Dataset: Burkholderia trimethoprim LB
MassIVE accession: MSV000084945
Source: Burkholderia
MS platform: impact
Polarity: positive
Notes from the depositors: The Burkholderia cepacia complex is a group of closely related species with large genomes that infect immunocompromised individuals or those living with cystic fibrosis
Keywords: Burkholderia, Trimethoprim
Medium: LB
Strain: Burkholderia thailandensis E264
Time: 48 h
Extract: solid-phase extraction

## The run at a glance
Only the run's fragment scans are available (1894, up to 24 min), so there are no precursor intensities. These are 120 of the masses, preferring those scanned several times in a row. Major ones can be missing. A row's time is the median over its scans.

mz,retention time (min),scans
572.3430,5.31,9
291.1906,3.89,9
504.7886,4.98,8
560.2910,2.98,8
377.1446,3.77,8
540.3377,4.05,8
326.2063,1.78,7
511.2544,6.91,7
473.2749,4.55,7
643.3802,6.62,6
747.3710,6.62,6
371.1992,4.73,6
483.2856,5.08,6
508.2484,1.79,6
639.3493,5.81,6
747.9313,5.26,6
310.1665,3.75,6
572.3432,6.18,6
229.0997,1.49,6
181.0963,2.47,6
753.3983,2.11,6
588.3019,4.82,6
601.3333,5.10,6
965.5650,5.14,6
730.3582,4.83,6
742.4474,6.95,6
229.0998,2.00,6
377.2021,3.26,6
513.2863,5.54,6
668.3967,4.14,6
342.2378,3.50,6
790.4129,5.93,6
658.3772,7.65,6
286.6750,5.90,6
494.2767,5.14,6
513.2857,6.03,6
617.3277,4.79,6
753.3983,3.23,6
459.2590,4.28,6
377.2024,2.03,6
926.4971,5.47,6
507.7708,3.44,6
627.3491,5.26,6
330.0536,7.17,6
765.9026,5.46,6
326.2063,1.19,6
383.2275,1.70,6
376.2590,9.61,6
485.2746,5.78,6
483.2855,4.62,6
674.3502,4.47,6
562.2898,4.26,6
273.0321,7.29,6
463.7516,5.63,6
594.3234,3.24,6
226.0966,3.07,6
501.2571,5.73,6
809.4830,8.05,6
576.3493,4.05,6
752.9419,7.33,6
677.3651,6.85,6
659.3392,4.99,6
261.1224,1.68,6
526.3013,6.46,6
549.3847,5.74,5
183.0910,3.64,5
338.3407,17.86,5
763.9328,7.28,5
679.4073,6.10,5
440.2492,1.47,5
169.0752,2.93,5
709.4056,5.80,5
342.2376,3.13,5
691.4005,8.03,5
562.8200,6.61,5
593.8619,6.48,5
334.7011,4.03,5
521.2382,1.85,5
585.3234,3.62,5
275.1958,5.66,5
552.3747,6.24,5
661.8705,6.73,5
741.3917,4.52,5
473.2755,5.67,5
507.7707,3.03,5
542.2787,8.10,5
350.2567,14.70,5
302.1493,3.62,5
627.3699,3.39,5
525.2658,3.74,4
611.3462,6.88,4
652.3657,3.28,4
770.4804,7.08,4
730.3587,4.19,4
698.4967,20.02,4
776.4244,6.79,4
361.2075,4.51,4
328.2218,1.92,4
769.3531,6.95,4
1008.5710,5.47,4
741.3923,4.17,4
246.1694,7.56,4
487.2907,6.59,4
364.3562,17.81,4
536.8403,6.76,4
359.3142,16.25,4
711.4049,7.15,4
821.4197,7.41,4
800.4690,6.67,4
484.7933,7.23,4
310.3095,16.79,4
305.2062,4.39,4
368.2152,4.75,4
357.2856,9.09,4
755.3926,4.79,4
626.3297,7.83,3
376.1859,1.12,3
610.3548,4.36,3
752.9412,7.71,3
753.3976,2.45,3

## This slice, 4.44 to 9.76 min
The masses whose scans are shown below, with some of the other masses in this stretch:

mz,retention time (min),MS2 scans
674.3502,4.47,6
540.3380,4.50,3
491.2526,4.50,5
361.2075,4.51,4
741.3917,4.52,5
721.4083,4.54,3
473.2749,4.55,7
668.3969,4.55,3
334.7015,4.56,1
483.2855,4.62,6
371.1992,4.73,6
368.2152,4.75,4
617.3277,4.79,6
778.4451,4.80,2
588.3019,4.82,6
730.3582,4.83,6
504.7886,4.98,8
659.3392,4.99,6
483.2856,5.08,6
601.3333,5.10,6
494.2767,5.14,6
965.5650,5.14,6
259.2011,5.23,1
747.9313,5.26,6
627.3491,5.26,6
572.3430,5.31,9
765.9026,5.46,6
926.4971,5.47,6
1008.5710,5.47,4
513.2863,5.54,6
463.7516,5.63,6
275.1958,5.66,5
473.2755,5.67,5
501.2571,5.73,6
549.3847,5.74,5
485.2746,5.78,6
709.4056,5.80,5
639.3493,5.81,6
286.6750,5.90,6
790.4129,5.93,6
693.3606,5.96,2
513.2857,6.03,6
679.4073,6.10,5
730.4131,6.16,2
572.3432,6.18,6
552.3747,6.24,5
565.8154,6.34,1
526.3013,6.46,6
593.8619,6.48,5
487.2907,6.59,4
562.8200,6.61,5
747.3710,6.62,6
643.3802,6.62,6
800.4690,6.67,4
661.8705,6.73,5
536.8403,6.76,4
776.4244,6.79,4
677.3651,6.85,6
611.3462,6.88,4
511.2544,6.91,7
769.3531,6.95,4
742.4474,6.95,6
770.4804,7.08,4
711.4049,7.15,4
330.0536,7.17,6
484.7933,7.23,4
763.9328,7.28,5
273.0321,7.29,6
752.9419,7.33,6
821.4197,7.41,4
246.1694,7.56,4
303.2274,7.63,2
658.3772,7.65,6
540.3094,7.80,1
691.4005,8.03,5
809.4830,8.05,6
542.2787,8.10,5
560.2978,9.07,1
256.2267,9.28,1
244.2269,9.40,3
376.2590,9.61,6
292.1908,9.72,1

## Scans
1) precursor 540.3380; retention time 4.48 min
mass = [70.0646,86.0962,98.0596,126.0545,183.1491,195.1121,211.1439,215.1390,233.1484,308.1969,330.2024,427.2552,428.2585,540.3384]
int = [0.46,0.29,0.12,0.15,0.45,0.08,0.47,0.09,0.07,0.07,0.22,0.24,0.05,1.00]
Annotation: [M+H]+ of C26H45N5O7; a weak lead is CCC(C)C(N)C(=O)N1CCCC1C(=O)N1CCCC1C(=O)NC(CC(C)C)C(=O)NC(C(=O)O)C(C)O or something close to it. Estimated probability 0.52. Likely class: Polypeptides.
Structure candidates for C26H45N5O7 [M+H]+, most likely first: CCC(C)C(N)C(=O)N1CCCC1C(=O)N1CCCC1C(=O)NC(CC(C)C)C(=O)NC(C(=O)O)C(C)O, p=0.28; CCC(C)C(N)C(=O)N1CCCC1C(=O)N1CCCC1C(=O)NC(C(=O)NC(C(=O)O)C(C)O)C(C)CC (in silico), p=0.03; CC(C)CC(N)C(=O)N1CCCC1C(=O)N1CCCC1C(=O)NC(CC(C)C)C(=O)NC(C(=O)O)C(C)O (in silico), p=0.03; other, p=0.66
Fragment ions: 70.0646 C4H8N+; 86.0962 C5H12N+; 98.0596 C5H8NO+; 126.0545 C6H8NO2+; 195.1121 C10H15N2O2+; 211.1439 C11H19N2O2+; 215.1390 C10H19N2O3+; 233.1484 C10H21N2O4+; 308.1969 C16H26N3O3+; 330.2024 C15H28N3O5+; 427.2552 C20H35N4O6+; 540.3384 precursor

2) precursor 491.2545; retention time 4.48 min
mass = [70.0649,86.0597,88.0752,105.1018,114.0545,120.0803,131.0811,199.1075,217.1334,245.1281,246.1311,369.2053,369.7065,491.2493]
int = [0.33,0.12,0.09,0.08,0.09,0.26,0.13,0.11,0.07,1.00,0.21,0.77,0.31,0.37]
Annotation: Small ions: 131.0811 C5H11N2O2+, 114.0545 C5H8NO2+, 105.1018 C4H13N2O+, 88.0752 C4H10NO+, 86.0597 C4H8NO+, 70.0649 C4H8N+. Often a marker: 70.0649 (proline immonium); isomers are possible.

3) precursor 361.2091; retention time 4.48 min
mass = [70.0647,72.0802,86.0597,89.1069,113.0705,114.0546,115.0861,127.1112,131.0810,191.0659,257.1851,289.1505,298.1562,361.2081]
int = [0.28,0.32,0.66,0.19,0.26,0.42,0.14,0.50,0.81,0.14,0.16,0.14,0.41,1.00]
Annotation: Small ions: 131.0810 C5H11N2O2+, 115.0861 C5H11N2O+, 114.0546 C5H8NO2+, 113.0705 C5H9N2O+, 89.1069 C4H13N2+, 86.0597 C4H8NO+, 72.0802 C4H10N+, 70.0647 C4H8N+. Often a marker: 70.0647 (proline immonium); isomers are possible.

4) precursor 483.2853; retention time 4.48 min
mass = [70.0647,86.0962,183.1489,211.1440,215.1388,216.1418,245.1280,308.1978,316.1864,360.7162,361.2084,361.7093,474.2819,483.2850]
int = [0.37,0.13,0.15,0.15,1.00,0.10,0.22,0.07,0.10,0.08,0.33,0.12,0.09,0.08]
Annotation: Small ions: 86.0962 C5H12N+, 70.0647 C4H8N+. Often a marker: 70.0647 (proline immonium); isomers are possible.

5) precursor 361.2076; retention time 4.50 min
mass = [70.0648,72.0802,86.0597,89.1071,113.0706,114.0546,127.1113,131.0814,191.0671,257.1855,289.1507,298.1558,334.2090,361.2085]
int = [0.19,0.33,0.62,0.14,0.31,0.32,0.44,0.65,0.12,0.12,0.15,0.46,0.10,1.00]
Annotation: Best ion formula, uncertain: C15H29N4O6+. This spectrum alone may not be enough to confirm it. Estimated probability 0.80.
Structure candidates for C15H28N4O6 [M+H]+, most likely first: Ile-Gln-Thr, CCC(C)C(N)C(=O)NC(CCC(N)=O)C(=O)NC(C(=O)O)C(C)O, p=0.17; Leu-Gln-Thr, CC(C)CC(N)C(=O)NC(CCC(N)=O)C(=O)NC(C(=O)O)C(C)O, p=0.05; other, p=0.78
Fragment ions: 70.0648 C4H8N+; 72.0802 C4H10N+; 86.0597 C4H8NO+; 89.1071 C4H13N2+; 113.0706 C5H9N2O+; 114.0546 C5H8NO2+; 127.1113 C8H15O+; 131.0814 C5H11N2O2+; 257.1855 C13H25N2O3+; 289.1507 C11H21N4O5+; 361.2085 precursor

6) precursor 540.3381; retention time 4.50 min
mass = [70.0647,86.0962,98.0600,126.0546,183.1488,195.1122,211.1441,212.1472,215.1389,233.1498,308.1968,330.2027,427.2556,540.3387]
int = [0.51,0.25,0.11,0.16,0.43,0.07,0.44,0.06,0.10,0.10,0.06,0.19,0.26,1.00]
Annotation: [M+H]+ of C26H45N5O7; a weak lead is CCC(C)C(N)C(=O)N1CCCC1C(=O)N1CCCC1C(=O)NC(CC(C)C)C(=O)NC(C(=O)O)C(C)O or something close to it. Estimated probability 0.52. Likely class: Polypeptides.
Structure candidates for C26H45N5O7 [M+H]+, most likely first: CCC(C)C(N)C(=O)N1CCCC1C(=O)N1CCCC1C(=O)NC(CC(C)C)C(=O)NC(C(=O)O)C(C)O, p=0.28; CCC(C)C(N)C(=O)N1CCCC1C(=O)N1CCCC1C(=O)NC(C(=O)NC(C(=O)O)C(C)O)C(C)CC (in silico), p=0.03; CC(C)CC(N)C(=O)N1CCCC1C(=O)N1CCCC1C(=O)NC(CC(C)C)C(=O)NC(C(=O)O)C(C)O (in silico), p=0.03; other, p=0.66
Fragment ions: 70.0647 C4H8N+; 86.0962 C5H12N+; 98.0600 C5H8NO+; 126.0546 C6H8NO2+; 195.1122 C10H15N2O2+; 211.1441 C11H19N2O2+; 215.1389 C10H19N2O3+; 233.1498 C10H21N2O4+; 308.1968 C16H26N3O3+; 330.2027 C15H28N3O5+; 540.3387 precursor

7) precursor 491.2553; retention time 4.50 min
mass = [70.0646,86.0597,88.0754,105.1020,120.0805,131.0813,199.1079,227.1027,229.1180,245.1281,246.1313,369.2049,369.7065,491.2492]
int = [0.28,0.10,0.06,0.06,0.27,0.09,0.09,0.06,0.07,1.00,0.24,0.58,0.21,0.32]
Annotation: Small ions: 131.0813 C5H11N2O2+, 105.1020 C4H13N2O+, 88.0754 C4H10NO+, 86.0597 C4H8NO+, 70.0646 C4H8N+. Often a marker: 70.0646 (proline immonium); isomers are possible. Ranked ion formulas (unconfirmed): C26H39N2O5S+, score 0.14.

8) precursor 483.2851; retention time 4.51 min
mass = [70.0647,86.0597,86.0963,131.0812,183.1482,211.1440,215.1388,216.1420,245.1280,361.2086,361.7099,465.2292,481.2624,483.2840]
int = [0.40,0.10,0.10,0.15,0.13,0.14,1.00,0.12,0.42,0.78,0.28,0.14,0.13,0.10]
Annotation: Small ions: 131.0812 C5H11N2O2+, 86.0963 C5H12N+, 86.0597 C4H8NO+, 70.0647 C4H8N+. Often a marker: 70.0647 (proline immonium); isomers are possible.

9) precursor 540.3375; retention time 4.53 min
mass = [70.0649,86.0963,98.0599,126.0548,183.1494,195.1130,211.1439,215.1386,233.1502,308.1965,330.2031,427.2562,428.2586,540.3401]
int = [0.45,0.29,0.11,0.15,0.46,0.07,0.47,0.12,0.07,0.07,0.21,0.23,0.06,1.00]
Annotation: [M+H]+ of C26H45N5O7; a weak lead is CCC(C)C(N)C(=O)N1CCCC1C(=O)N1CCCC1C(=O)NC(CC(C)C)C(=O)NC(C(=O)O)C(C)O or something close to it. Estimated probability 0.52. Likely class: Polypeptides.
Structure candidates for C26H45N5O7 [M+H]+, most likely first: CCC(C)C(N)C(=O)N1CCCC1C(=O)N1CCCC1C(=O)NC(CC(C)C)C(=O)NC(C(=O)O)C(C)O, p=0.28; CCC(C)C(N)C(=O)N1CCCC1C(=O)N1CCCC1C(=O)NC(C(=O)NC(C(=O)O)C(C)O)C(C)CC (in silico), p=0.03; CC(C)CC(N)C(=O)N1CCCC1C(=O)N1CCCC1C(=O)NC(CC(C)C)C(=O)NC(C(=O)O)C(C)O (in silico), p=0.03; other, p=0.66
Fragment ions: 70.0649 C4H8N+; 86.0963 C5H12N+; 98.0599 C5H8NO+; 126.0548 C6H8NO2+; 195.1130 C10H15N2O2+; 211.1439 C11H19N2O2+; 215.1386 C10H19N2O3+; 233.1502 C10H21N2O4+; 308.1965 C16H26N3O3+; 540.3401 precursor

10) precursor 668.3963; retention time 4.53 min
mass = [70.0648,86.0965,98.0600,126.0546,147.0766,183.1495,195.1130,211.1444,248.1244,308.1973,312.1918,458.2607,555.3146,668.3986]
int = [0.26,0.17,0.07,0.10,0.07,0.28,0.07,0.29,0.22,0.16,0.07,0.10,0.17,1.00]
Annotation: [M+H]+ of C31H53N7O9; a weak lead is CCC(C)C(N)C(=O)N1CCCC1C(=O)N1CCCC1C(=O)NC(CC(C)C)C(=O)NC(C(=O)NC(CCC(N)=O)C(=O)O)C(C)O or something close to it. Estimated probability 0.52. Likely class: Polypeptides.
Structure candidates for C31H53N7O9 [M+H]+, most likely first: CCC(C)C(N)C(=O)N1CCCC1C(=O)N1CCCC1C(=O)NC(CC(C)C)C(=O)NC(C(=O)NC(CCC(N)=O)C(=O)O)C(C)O, p=0.19; other, p=0.81
Fragment ions: 70.0648 C4H8N+; 86.0965 C5H12N+; 98.0600 C5H8NO+; 126.0546 C6H8NO2+; 147.0766 C5H11N2O3+; 195.1130 C10H15N2O2+; 211.1444 C11H19N2O2+; 308.1973 C16H26N3O3+; 458.2607 C20H36N5O7+; 668.3986 precursor

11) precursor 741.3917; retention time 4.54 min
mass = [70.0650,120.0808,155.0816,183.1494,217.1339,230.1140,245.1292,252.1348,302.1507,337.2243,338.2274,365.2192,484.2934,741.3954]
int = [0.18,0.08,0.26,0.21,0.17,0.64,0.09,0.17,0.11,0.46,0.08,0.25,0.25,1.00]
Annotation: Likely formula C36H52N8O9 ([M+H]+, ion C36H53N8O9+). Estimated probability 0.88.
Structure candidates for C36H52N8O9 [M+H]+, most likely first: CCC(C)C(NC(=O)C1CCCN1C(=O)CNC(=O)C1CCCN1C(=O)C(N)Cc1ccccc1)C(=O)N1CCCC1C(=O)NC(CC(N)=O)C(=O)O, p=0.47; other, p=0.53
Fragment ions: 70.0650 C4H8N+; 155.0816 C7H11N2O2+; 217.1339 C13H17N2O+; 245.1292 C14H17N2O2+; 741.3954 precursor

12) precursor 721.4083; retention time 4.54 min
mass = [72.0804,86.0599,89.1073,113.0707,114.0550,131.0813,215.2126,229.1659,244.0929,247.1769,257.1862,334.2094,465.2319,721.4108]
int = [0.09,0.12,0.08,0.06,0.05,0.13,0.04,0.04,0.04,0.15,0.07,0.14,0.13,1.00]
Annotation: Best ion formula, uncertain: C30H57N8O12+. Estimated probability 0.61.
Fragment ions: 72.0804 C4H10N+; 86.0599 C4H8NO+; 89.1073 C4H13N2+; 113.0707 C5H9N2O+; 114.0550 C5H8NO2+; 131.0813 C5H11N2O2+; 215.2126 C12H27N2O+; 229.1659 C10H21N4O2+; 247.1769 C10H23N4O3+; 257.1862 C13H25N2O3+; 721.4108 precursor

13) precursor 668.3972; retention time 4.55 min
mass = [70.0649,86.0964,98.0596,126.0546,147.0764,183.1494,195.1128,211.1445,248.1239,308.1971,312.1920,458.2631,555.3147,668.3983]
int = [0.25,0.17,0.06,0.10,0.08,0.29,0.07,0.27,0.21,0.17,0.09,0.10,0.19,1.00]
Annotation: [M+H]+ of C31H53N7O9; a weak lead is CCC(C)C(N)C(=O)N1CCCC1C(=O)N1CCCC1C(=O)NC(CC(C)C)C(=O)NC(C(=O)NC(CCC(N)=O)C(=O)O)C(C)O or something close to it. Estimated probability 0.52. Likely class: Polypeptides.
Structure candidates for C31H53N7O9 [M+H]+, most likely first: CCC(C)C(N)C(=O)N1CCCC1C(=O)N1CCCC1C(=O)NC(CC(C)C)C(=O)NC(C(=O)NC(CCC(N)=O)C(=O)O)C(C)O, p=0.24; other, p=0.76
Fragment ions: 70.0649 C4H8N+; 86.0964 C5H12N+; 98.0596 C5H8NO+; 126.0546 C6H8NO2+; 147.0764 C5H11N2O3+; 195.1128 C10H15N2O2+; 211.1445 C11H19N2O2+; 308.1971 C16H26N3O3+; 458.2631 C25H36N3O5+; 668.3983 precursor

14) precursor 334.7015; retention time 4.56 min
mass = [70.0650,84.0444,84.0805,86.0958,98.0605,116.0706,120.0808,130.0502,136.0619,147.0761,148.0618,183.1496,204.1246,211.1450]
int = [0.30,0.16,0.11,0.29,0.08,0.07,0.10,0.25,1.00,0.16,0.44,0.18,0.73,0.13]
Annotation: Small ions: 130.0502 C5H8NO3+, 116.0706 C5H10NO2+, 98.0605 C5H8NO+, 86.0958 C5H12N+, 84.0805 C5H10N+, 84.0444 C4H6NO+, 70.0650 C4H8N+. Often a marker: 86.0958 (leucine or isoleucine immonium), 84.0444 (glutamate or glutamine fragment), 70.0650 (proline immonium); isomers are possible.

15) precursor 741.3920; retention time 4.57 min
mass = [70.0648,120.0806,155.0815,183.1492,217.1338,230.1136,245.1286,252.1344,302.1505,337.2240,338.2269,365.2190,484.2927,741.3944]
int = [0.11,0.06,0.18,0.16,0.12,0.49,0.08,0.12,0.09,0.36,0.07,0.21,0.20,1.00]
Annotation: Likely formula C36H52N8O9 ([M+H]+, ion C36H53N8O9+). Estimated probability 0.88.
Structure candidates for C36H52N8O9 [M+H]+, most likely first: CCC(C)C(NC(=O)C1CCCN1C(=O)CNC(=O)C1CCCN1C(=O)C(N)Cc1ccccc1)C(=O)N1CCCC1C(=O)NC(CC(N)=O)C(=O)O, p=0.47; other, p=0.53
Fragment ions: 70.0648 C4H8N+; 155.0815 C7H11N2O2+; 217.1338 C13H17N2O+; 245.1286 C14H17N2O2+; 252.1344 C12H18N3O3+; 741.3944 precursor

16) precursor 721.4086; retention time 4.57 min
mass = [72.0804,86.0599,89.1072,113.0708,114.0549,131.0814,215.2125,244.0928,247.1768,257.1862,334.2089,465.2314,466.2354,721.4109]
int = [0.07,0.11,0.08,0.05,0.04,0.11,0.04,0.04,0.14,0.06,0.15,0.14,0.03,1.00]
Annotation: Best ion formula, uncertain: C30H57N8O12+. Estimated probability 0.61.
Fragment ions: 72.0804 C4H10N+; 86.0599 C4H8NO+; 89.1072 C4H13N2+; 113.0708 C5H9N2O+; 114.0549 C5H8NO2+; 131.0814 C5H11N2O2+; 215.2125 C12H27N2O+; 247.1768 C10H23N4O3+; 257.1862 C13H25N2O3+; 334.2089 C13H28N5O5+; 721.4109 precursor

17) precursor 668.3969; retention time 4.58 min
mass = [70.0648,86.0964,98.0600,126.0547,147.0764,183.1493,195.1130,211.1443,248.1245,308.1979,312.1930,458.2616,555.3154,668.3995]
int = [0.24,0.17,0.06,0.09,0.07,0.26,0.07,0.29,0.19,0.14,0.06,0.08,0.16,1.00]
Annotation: [M+H]+ of C31H53N7O9; a weak lead is CCC(C)C(N)C(=O)N1CCCC1C(=O)N1CCCC1C(=O)NC(CC(C)C)C(=O)NC(C(=O)NC(CCC(N)=O)C(=O)O)C(C)O or something close to it. Estimated probability 0.52. Likely class: Polypeptides.
Structure candidates for C31H53N7O9 [M+H]+, most likely first: CCC(C)C(N)C(=O)N1CCCC1C(=O)N1CCCC1C(=O)NC(CC(C)C)C(=O)NC(C(=O)NC(CCC(N)=O)C(=O)O)C(C)O, p=0.19; other, p=0.81
Fragment ions: 70.0648 C4H8N+; 86.0964 C5H12N+; 98.0600 C5H8NO+; 126.0547 C6H8NO2+; 147.0764 C5H11N2O3+; 195.1130 C10H15N2O2+; 211.1443 C11H19N2O2+; 312.1930 C16H22N7+; 668.3995 precursor

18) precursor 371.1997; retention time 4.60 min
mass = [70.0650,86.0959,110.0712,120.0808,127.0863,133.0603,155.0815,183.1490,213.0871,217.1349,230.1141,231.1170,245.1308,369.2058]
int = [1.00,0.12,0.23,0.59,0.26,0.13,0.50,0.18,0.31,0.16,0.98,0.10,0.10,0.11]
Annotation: Small ions: 86.0959 C5H12N+, 70.0650 C4H8N+. Often a marker: 70.0650 (proline immonium); isomers are possible.

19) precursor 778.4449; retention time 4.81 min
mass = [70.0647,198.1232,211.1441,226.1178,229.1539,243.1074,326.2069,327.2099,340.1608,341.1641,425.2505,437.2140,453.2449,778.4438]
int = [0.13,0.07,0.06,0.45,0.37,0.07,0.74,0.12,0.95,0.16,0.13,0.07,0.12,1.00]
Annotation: Likely formula C36H59N9O10 ([M+H]+, ion C36H60N9O10+). Estimated probability 0.94. Likely class: Polypeptides.
Fragment ions: 70.0647 C4H8N+; 198.1232 C9H16N3O2+; 211.1441 C11H19N2O2+; 226.1178 C10H16N3O3+; 229.1539 C11H21N2O3+; 778.4438 precursor

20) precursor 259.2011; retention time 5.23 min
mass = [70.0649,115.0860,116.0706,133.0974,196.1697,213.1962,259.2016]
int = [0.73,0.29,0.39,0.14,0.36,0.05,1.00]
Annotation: Likely formula C13H26N2O3 ([M+H]+, ion C13H27N2O3+). Estimated probability 0.99. Likely class: Carboxylic acids and derivatives.
Structure candidates for C13H26N2O3 [M+H]+, most likely first: 2-amino-5-(octanoylamino)pentanoic acid, CCCCCCCC(=O)NCCCC(N)C(=O)O (in silico), p=0.14; 5-amino-2-(octanoylamino)pentanoic acid, CCCCCCCC(=O)NC(CCCN)C(=O)O, p=0.13; other, p=0.73
Fragment ions: 70.0649 C4H8N+; 115.0860 C5H11N2O+; 116.0706 C5H10NO2+; 133.0974 C5H13N2O2+; 196.1697 C12H22NO+; 213.1962 C12H25N2O+; 259.2016 precursor

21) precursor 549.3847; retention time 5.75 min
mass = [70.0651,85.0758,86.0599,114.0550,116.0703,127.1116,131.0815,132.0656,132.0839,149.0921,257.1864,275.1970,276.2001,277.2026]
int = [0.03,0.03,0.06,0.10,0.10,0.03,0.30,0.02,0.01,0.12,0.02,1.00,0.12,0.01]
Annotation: Composition C26H53N4O8+; not identified further. Estimated probability 0.98. Likely class: Carboxylic acids and derivatives.
Fragment ions: 86.0599 C4H8NO+; 114.0550 C5H8NO2+; 116.0703 C5H10NO2+; 131.0815 C5H11N2O2+; 149.0921 C5H13N2O3+; 275.1970 C13H27N2O4+

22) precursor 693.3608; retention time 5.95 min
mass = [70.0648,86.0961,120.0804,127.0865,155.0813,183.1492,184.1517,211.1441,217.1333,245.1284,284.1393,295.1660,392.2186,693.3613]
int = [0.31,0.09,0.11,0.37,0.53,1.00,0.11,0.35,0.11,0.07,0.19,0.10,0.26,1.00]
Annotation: Likely formula C36H48N6O8 ([M+H]+, ion C36H49N6O8+). Estimated probability 0.93. Likely class: Polypeptides.
Fragment ions: 70.0648 C4H8N+; 86.0961 C5H12N+; 127.0865 C6H11N2O+; 155.0813 C7H11N2O2+; 211.1441 C11H19N2O2+; 217.1333 C13H17N2O+; 245.1284 C14H17N2O2+; 284.1393 C16H18N3O2+; 693.3613 precursor

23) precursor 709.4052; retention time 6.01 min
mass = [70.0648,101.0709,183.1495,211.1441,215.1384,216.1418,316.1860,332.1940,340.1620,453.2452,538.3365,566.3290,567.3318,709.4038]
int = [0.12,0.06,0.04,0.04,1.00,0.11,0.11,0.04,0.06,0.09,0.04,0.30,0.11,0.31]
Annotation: Small ions: 101.0709 C4H9N2O+, 70.0648 C4H8N+.

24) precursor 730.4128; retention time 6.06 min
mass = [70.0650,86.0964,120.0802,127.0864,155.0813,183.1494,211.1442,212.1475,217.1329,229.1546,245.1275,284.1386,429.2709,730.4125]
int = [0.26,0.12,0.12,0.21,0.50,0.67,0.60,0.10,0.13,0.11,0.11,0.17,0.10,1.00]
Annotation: Likely formula C36H55N7O9 ([M+H]+, ion C36H56N7O9+). Estimated probability 0.95. Likely class: Polypeptides.
Fragment ions: 70.0650 C4H8N+; 86.0964 C5H12N+; 127.0864 C6H11N2O+; 155.0813 C7H11N2O2+; 211.1442 C11H19N2O2+; 217.1329 C13H17N2O+; 229.1546 C11H21N2O3+; 245.1275 C14H17N2O2+; 284.1386 C16H18N3O2+; 429.2709 C20H37N4O6+; 730.4125 precursor

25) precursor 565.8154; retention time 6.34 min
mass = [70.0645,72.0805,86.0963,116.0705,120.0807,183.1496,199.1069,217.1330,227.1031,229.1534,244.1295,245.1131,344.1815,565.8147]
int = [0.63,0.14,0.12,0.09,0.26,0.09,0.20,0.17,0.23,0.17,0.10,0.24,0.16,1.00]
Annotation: Small ions: 116.0705 C5H10NO2+, 86.0963 C5H12N+, 72.0805 C4H10N+, 70.0645 C4H8N+. Often a marker: 86.0963 (leucine or isoleucine immonium), 70.0645 (proline immonium); isomers are possible.

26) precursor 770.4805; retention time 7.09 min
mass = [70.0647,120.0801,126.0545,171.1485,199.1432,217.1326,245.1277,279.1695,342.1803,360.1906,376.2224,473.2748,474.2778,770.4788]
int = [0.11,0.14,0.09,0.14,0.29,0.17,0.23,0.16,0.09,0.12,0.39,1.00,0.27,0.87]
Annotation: Likely formula C40H63N7O8 ([M+H]+, ion C40H64N7O8+). Estimated probability 0.95. Likely class: Polypeptides.
Structure candidates for C40H63N7O8 [M+H]+, most likely first: CC(C)CC(NC(=O)C(Cc1ccccc1)NC(=O)C1CCCN1C(=O)C1CCCN1C(=O)C(NC(=O)C(NC(=O)C(N)C(C)C)C(C)C)C(C)C)C(=O)O (in silico), p=0.15; other, p=0.85
Fragment ions: 70.0647 C4H8N+; 126.0545 C6H8NO2+; 171.1485 C9H19N2O+; 199.1432 C10H19N2O2+; 217.1326 C13H17N2O+; 245.1277 C14H17N2O2+; 279.1695 C15H23N2O3+; 342.1803 C19H24N3O3+; 473.2748 C25H37N4O5+; 770.4788 precursor

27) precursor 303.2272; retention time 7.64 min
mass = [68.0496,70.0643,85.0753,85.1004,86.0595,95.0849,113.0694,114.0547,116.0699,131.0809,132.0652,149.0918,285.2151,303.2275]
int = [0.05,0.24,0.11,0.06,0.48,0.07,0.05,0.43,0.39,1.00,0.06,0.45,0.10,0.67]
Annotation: Likely formula C15H30N2O4 ([M+H]+, ion C15H31N2O4+). Estimated probability 0.99.
Fragment ions: 68.0496 C4H6N+; 70.0643 C4H8N+; 85.0753 C4H9N2+; 85.1004 C6H13+; 86.0595 C4H8NO+; 95.0849 C7H11+; 114.0547 C5H8NO2+; 116.0699 C5H10NO2+; 131.0809 C5H11N2O2+; 132.0652 C5H10NO3+; 149.0918 C5H13N2O3+; 285.2151 C15H29N2O3+; 303.2275 precursor

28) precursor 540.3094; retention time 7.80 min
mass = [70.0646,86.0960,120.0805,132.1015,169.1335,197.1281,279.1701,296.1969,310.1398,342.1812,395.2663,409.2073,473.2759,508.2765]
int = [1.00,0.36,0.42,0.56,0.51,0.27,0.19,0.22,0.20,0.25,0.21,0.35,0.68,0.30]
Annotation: Small ions: 169.1335 C9H17N2O+, 86.0960 C5H12N+, 70.0646 C4H8N+. Often a marker: 86.0960 (leucine or isoleucine immonium), 70.0646 (proline immonium); isomers are possible.

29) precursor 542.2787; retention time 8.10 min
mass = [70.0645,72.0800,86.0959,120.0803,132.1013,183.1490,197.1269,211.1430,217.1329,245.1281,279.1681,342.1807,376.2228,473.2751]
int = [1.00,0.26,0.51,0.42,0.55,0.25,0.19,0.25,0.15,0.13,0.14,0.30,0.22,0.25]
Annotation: Small ions: 86.0959 C5H12N+, 72.0800 C4H10N+, 70.0645 C4H8N+. Often a marker: 86.0959 (leucine or isoleucine immonium), 70.0645 (proline immonium); isomers are possible.

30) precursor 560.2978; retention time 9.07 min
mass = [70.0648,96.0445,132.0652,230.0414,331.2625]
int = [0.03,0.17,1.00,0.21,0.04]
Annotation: Small ions: 132.0652 C5H10NO3+, 96.0445 C5H6NO+. Ranked ion formulas (unconfirmed): C27H47NO9P+, score 0.49.

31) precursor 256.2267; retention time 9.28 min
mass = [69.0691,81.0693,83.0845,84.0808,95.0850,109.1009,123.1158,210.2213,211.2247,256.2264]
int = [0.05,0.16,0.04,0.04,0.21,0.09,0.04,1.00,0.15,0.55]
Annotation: Likely formula C15H29NO2 ([M+H]+, ion C15H30NO2+). Estimated probability 0.98.
Fragment ions: 69.0691 C5H9+; 81.0693 C6H9+; 84.0808 C5H10N+; 95.0850 C7H11+; 109.1009 C8H13+; 123.1158 C9H15+; 210.2213 C14H28N+; 256.2264 precursor

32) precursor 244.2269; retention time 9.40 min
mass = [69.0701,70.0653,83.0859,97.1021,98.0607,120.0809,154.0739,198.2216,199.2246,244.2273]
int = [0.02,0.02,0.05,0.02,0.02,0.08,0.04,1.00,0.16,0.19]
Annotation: Likely formula C14H29NO2 ([M+H]+, ion C14H30NO2+). Estimated probability 0.86. Likely class: Carboxylic acids and derivatives.
Structure candidates for C14H29NO2 [M+H]+, most likely first: 2-Amino-tetradecanoic acid, CCCCCCCCCCCCC(N)C(=O)O, p=0.45; CC(C)CCCCCCCCCC(N)C(=O)O (in silico), p=0.06; other, p=0.49
Fragment ions: 83.0859 C6H11+; 198.2216 C13H28N+; 244.2273 precursor

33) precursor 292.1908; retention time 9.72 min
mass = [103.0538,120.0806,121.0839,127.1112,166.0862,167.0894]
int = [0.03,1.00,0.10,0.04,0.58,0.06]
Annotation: [M+H]+ of C17H25NO3, probably Phe-C8:0, CCCCCCCC(=O)NC(Cc1ccccc1)C(=O)O. Estimated probability 0.71. Likely class: Carboxylic acids and derivatives.
Structure candidates for C17H25NO3 [M+H]+, most likely first: Phe-C8:0, CCCCCCCC(=O)NC(Cc1ccccc1)C(=O)O, p=0.71; other, p=0.29
Fragment ions: 127.1112 C8H15O+ (piece *C(=O)CCCCCCC); 166.0862 C9H12NO2+ (piece *NC(Cc1ccccc1)C(=O)O)

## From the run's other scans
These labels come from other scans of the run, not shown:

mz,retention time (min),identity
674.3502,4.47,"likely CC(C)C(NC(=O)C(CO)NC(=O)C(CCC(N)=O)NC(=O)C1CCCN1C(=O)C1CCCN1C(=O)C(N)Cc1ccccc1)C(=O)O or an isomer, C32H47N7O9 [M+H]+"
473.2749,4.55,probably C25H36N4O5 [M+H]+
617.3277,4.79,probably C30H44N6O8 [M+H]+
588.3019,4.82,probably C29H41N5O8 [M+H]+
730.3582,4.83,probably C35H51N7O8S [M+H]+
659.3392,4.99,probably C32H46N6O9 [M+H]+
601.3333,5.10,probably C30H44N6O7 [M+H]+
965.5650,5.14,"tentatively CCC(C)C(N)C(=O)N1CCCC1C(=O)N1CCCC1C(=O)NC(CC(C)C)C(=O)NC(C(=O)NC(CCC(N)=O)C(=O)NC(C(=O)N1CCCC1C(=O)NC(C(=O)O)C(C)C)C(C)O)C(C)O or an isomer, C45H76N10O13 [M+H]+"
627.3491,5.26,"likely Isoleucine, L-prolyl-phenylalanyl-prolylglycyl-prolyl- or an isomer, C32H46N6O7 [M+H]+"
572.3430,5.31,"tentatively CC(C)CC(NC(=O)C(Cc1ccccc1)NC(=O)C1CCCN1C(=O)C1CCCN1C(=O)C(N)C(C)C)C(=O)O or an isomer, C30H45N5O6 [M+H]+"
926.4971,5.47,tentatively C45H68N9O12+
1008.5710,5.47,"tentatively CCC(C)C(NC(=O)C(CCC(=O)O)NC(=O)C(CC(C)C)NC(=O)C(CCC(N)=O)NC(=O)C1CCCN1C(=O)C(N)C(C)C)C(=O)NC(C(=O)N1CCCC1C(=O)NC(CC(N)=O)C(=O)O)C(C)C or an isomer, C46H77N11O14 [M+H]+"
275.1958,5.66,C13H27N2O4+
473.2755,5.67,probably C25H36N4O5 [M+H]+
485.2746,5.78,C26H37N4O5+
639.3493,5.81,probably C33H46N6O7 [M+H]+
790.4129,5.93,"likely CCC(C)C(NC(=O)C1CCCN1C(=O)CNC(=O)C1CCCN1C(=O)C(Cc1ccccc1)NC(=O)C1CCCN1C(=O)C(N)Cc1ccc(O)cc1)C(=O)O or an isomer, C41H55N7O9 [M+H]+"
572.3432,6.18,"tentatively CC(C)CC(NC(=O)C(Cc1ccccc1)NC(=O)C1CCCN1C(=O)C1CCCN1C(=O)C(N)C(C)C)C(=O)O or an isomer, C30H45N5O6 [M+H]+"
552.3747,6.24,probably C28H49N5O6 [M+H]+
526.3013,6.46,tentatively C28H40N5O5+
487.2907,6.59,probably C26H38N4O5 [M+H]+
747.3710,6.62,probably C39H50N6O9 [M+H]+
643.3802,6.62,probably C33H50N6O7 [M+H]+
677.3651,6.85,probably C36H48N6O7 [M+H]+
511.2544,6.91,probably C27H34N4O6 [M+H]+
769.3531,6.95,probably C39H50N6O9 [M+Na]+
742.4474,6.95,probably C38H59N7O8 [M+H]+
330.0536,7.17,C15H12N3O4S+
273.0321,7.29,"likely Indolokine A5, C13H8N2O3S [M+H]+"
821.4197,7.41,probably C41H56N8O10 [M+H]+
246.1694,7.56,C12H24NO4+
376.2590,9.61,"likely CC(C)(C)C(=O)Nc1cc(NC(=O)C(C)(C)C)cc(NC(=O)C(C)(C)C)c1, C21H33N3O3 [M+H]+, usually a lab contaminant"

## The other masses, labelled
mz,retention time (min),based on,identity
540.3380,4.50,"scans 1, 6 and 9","tentatively CCC(C)C(N)C(=O)N1CCCC1C(=O)N1CCCC1C(=O)NC(CC(C)C)C(=O)NC(C(=O)O)C(C)O or an isomer, C26H45N5O7 [M+H]+"
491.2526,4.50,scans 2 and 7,unknown
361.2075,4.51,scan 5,tentatively C15H29N4O6+
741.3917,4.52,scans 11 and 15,probably C36H52N8O9 [M+H]+
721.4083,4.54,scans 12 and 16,tentatively C30H57N8O12+
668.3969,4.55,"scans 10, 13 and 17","tentatively CCC(C)C(N)C(=O)N1CCCC1C(=O)N1CCCC1C(=O)NC(CC(C)C)C(=O)NC(C(=O)NC(CCC(N)=O)C(=O)O)C(C)O or an isomer, C31H53N7O9 [M+H]+"
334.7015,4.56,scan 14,unknown
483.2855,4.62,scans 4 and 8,unknown
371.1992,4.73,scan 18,unknown
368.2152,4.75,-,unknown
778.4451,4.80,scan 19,probably C36H59N9O10 [M+H]+
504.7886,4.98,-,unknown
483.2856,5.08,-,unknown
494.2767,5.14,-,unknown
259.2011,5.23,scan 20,probably C13H26N2O3 [M+H]+
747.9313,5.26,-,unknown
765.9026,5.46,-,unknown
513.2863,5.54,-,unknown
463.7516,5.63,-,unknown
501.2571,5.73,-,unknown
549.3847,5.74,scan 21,C26H53N4O8+
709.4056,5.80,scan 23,unknown
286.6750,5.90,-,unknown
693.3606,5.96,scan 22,probably C36H48N6O8 [M+H]+
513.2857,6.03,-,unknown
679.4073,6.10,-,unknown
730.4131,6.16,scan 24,probably C36H55N7O9 [M+H]+
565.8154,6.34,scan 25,unknown
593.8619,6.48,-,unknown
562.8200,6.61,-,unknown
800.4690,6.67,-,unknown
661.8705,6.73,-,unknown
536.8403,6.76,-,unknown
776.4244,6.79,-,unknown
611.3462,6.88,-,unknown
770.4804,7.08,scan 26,probably C40H63N7O8 [M+H]+
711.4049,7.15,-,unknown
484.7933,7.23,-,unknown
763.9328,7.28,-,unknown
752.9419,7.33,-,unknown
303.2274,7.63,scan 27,probably C15H30N2O4 [M+H]+
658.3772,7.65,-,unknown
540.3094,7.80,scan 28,unknown
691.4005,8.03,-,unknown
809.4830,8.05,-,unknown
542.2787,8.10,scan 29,unknown
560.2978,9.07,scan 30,unknown
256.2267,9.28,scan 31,probably C15H29NO2 [M+H]+
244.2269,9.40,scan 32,probably C14H29NO2 [M+H]+
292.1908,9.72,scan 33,"likely Phe-C8:0, C17H25NO3 [M+H]+"